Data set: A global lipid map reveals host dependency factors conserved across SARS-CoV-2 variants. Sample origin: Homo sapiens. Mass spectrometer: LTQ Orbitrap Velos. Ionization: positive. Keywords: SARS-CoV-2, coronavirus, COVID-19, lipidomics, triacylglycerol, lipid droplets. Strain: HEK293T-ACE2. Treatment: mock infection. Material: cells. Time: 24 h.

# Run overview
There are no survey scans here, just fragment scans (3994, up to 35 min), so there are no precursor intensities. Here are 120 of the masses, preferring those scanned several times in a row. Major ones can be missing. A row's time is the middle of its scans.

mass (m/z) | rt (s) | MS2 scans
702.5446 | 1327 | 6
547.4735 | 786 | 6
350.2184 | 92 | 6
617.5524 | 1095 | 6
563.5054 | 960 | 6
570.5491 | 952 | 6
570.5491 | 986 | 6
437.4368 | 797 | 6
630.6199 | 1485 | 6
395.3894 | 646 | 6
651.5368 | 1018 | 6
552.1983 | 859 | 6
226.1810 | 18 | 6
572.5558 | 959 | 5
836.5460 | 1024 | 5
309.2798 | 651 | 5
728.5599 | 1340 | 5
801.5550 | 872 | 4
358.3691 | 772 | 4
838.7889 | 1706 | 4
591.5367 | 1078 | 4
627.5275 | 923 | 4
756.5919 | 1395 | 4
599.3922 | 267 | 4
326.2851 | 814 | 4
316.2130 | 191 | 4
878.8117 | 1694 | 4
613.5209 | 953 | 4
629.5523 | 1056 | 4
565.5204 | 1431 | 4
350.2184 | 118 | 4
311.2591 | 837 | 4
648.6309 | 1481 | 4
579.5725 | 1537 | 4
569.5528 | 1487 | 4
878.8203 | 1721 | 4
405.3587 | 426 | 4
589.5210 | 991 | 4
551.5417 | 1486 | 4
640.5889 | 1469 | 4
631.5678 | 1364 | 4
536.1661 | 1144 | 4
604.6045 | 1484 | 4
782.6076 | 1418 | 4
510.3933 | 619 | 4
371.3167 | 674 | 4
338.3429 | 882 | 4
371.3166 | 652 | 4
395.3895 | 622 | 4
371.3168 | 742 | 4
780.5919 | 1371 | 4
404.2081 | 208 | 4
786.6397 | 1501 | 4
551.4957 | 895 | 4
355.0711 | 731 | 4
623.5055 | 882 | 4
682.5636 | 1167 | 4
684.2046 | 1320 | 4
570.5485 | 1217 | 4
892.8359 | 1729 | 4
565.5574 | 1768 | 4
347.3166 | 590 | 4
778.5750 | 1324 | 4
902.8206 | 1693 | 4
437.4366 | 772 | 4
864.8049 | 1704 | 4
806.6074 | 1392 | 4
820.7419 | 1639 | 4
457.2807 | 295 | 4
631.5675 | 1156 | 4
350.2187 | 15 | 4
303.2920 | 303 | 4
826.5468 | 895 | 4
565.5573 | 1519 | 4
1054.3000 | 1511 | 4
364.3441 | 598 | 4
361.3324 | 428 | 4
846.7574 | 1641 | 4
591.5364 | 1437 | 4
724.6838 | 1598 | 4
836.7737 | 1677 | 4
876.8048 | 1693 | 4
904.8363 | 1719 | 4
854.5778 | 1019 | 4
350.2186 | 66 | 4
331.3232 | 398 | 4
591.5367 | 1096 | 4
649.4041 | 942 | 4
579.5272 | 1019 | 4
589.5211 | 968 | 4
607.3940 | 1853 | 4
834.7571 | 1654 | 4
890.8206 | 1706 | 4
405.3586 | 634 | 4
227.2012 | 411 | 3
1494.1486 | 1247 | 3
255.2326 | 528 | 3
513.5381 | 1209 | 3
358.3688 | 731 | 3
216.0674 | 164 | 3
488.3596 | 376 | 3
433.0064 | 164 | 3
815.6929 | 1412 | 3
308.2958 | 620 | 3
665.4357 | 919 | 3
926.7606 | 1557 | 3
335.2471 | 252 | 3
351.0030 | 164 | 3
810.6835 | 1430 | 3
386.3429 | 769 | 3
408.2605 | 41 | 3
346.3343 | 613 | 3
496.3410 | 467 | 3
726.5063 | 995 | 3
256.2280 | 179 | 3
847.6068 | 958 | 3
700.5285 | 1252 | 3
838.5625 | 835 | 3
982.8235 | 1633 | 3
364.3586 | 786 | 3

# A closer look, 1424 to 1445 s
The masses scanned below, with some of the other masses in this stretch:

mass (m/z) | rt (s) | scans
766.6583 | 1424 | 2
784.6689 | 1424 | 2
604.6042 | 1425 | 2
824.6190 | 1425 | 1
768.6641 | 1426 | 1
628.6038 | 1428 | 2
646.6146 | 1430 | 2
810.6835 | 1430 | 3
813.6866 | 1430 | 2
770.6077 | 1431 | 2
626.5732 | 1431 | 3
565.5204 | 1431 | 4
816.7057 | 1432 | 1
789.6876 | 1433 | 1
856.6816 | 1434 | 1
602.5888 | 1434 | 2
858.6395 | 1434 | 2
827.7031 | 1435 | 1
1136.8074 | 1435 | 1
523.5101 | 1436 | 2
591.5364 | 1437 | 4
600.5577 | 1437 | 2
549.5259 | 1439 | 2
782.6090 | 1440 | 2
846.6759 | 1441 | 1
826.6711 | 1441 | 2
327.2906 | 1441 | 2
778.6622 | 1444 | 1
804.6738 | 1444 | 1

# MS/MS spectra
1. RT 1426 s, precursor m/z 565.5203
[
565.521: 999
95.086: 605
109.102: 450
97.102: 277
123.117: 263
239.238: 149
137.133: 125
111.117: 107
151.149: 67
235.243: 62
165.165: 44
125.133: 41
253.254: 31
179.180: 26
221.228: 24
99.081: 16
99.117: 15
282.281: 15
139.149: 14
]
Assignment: Ion formula probably C36H69O4+.
Assigned peaks:
- 565.521 precursor
- 253.254 C17H33O+
- 239.238 C16H31O+
- 235.243 C17H31+
- 179.180 C13H23+
- 165.165 C12H21+
- 151.149 C11H19+
- 137.133 C10H17+
- 125.133 C9H17+
- 123.117 C9H15+
- 111.117 C8H15+
- 109.102 C8H13+
- 97.102 C7H13+
- 95.086 C7H11+

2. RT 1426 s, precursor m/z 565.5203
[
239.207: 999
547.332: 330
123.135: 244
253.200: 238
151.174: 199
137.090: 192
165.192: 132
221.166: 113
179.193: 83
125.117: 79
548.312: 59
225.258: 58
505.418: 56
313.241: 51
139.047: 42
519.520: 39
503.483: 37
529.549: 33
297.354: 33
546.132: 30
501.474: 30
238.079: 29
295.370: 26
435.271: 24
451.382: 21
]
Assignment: Composition C36H69O4+; not identified further. This scan alone may not settle the call. Much of the strong signal is not assigned to this ion.

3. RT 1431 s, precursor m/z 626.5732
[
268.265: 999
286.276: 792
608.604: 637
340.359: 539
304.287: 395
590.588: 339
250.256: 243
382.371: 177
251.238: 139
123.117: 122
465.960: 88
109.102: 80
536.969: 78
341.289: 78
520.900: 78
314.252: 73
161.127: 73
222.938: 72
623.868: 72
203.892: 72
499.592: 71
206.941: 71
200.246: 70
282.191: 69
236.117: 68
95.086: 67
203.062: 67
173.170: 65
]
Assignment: Probably Cer 38:1;O4, C38H75NO5, as [M+H]+. Estimated probability 0.90.
Assigned peaks:
- 382.371 C24H48NO2+
- 340.359 C22H46NO+
- 304.287 C17H38NO3+
- 286.276 C17H36NO2+
- 268.265 C17H34NO+
- 251.238 C17H31O+
- 123.117 C9H15+
- 109.102 C8H13+
- 95.086 C7H11+

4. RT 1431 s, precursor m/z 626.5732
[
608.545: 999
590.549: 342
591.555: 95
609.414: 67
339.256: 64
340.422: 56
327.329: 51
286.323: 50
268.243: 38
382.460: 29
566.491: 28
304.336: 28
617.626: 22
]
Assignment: Composition C38H76NO5+; not identified further. This scan alone may not settle the call. Much of the strong signal is not assigned to this ion.

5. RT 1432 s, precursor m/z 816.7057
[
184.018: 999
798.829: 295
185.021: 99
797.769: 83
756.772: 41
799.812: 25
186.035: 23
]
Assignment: Ion formula probably C47H96N2O6P+. The selected precursor is its M+1 isotope peak.

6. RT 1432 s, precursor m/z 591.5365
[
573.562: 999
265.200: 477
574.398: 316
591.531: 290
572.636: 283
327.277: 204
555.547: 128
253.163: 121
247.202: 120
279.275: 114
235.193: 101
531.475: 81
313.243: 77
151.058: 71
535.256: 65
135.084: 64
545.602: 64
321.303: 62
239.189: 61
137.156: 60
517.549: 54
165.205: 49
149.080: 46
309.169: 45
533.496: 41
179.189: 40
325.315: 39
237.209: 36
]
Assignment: Composition C38H71O4+; not identified further. This scan alone may not settle the call. Much of the strong signal is not assigned to this ion.

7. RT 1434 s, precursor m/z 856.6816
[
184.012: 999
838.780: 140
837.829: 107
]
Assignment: Ion formula probably C49H95NO8P+.

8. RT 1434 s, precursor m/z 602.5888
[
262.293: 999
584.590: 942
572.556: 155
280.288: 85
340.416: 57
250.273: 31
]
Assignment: Composition C40H76NO2+; not identified further. This scan alone may not settle the call. Much of the strong signal is not assigned to this ion.

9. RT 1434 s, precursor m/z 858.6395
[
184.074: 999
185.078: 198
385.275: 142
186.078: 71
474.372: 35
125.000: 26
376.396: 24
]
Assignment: Composition C51H89NO7P+; not identified further. Estimated probability 0.95. Likely class: Glycerophospholipids. This scan alone may not settle the call.
Assigned peaks:
- 385.275 C25H37O3+
- 184.074 C5H15NO4P+

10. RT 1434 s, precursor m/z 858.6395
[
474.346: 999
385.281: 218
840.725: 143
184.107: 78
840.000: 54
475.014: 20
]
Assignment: Ion formula probably C51H89NO7P+.

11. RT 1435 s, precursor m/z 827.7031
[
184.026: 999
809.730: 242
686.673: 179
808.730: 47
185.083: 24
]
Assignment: Ion formula probably C48H96N2O6P+. This scan alone may not settle the call.

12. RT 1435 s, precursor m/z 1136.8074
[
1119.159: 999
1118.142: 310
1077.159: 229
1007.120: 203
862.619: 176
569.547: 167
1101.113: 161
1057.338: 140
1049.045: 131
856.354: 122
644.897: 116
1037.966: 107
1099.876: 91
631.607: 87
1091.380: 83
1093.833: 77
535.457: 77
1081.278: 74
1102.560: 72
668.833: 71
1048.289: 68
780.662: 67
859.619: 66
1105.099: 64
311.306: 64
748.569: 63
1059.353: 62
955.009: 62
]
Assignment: Ion formula probably C60H114NO18+. This scan alone may not settle the call. Much of the strong signal is not assigned to this ion.

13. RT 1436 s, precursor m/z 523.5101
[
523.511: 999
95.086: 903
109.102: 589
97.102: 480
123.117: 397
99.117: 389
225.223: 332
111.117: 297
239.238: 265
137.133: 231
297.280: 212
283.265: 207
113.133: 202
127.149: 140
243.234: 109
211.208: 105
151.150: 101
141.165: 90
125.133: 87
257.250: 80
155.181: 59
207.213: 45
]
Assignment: Ion formula probably C34H67O3+. This ion alone may not settle the call. Estimated probability 0.59.
Assigned peaks:
- 523.511 precursor
- 297.280 C19H37O2+
- 283.265 C18H35O2+
- 257.250 C16H33O2+
- 239.238 C16H31O+
- 225.223 C15H29O+
- 151.150 C11H19+
- 137.133 C10H17+
- 127.149 C9H19+
- 125.133 C9H17+
- 123.117 C9H15+
- 113.133 C8H17+
- 111.117 C8H15+
- 109.102 C8H13+
- 99.117 C7H15+
- 97.102 C7H13+
- 95.086 C7H11+

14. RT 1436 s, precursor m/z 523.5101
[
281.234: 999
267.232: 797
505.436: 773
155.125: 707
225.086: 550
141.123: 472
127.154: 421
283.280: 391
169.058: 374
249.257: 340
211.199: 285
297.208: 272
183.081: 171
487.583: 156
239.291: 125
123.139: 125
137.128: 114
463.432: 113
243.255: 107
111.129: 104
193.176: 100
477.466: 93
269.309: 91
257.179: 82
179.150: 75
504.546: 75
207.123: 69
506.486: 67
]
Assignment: Ion formula probably C34H67O3+. This ion alone may not settle the call.

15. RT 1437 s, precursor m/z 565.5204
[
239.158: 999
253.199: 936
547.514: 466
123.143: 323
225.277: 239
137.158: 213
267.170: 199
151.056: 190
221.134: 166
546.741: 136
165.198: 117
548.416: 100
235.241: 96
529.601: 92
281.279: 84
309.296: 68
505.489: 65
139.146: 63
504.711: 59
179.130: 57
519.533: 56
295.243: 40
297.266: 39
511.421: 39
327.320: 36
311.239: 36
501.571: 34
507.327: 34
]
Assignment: Ion formula probably C36H69O4+. Much of the strong signal is not assigned to this ion.

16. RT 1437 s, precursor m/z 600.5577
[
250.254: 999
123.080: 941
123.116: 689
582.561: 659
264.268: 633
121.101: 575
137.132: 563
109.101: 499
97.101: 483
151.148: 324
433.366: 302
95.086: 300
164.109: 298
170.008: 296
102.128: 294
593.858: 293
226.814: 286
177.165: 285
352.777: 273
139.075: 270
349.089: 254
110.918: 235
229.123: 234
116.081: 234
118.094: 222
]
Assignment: Ion formula probably C36H74NO5+. Estimated probability 0.84.
Assigned peaks:
- 250.254 C17H32N+
- 177.165 C13H21+
- 151.148 C11H19+
- 139.075 C8H11O2+
- 137.132 C10H17+
- 123.116 C9H15+
- 123.080 C8H11O+
- 121.101 C9H13+
- 109.101 C8H13+
- 97.101 C7H13+
- 95.086 C7H11+

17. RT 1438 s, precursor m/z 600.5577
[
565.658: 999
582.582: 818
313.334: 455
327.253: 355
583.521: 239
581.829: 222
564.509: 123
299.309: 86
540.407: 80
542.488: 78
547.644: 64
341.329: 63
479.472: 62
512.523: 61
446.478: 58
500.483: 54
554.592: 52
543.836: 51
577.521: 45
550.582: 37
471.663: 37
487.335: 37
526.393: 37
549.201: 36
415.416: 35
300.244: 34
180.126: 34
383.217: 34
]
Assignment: Ion formula probably C36H74NO5+. This scan alone may not settle the call.

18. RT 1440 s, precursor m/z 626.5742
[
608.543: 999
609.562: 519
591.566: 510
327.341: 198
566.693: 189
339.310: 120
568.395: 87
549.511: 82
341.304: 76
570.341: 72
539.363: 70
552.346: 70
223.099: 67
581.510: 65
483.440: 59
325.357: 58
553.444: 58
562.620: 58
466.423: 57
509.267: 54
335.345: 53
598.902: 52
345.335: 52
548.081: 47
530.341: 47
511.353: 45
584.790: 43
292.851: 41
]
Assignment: Ion formula probably C38H76NO5+. This scan alone may not settle the call.

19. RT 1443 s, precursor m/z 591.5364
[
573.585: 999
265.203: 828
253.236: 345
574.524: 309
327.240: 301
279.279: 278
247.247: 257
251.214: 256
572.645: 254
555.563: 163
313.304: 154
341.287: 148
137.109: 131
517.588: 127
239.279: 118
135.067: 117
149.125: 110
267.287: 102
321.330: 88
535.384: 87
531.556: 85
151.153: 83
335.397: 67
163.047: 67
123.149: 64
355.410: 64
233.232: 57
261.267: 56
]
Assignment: Composition C38H71O4+; not identified further. This scan alone may not settle the call. Much of the strong signal is not assigned to this ion.

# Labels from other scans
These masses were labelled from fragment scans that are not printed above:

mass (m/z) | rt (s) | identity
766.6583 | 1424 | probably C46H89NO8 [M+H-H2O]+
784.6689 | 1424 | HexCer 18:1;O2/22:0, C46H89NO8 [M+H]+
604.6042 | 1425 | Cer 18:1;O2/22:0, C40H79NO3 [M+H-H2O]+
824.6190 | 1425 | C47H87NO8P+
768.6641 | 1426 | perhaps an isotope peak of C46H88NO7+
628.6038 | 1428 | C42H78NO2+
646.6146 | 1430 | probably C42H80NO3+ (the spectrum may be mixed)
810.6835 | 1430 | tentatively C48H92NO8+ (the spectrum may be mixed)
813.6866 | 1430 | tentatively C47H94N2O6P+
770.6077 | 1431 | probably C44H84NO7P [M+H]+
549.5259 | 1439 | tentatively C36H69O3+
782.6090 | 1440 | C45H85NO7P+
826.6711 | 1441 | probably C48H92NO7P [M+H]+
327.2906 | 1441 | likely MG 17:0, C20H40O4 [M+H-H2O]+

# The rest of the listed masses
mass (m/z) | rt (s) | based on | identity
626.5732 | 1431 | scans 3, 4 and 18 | likely Cer 38:1;O4, C38H75NO5 [M+H]+
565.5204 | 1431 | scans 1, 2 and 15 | tentatively C36H69O4+
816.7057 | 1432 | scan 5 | perhaps an isotope peak of C47H96N2O6P+
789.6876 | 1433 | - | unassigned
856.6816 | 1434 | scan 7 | tentatively C49H95NO8P+
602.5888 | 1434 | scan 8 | probably C40H76NO2+ (the spectrum may be mixed)
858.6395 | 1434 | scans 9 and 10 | probably C51H89NO7P+
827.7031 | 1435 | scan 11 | tentatively C48H96N2O6P+
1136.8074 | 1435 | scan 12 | tentatively C60H114NO18+ (the spectrum may be mixed)
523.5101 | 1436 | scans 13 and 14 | tentatively C34H67O3+
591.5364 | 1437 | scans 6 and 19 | probably C38H71O4+ (the spectrum may be mixed)
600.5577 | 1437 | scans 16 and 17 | tentatively C36H74NO5+
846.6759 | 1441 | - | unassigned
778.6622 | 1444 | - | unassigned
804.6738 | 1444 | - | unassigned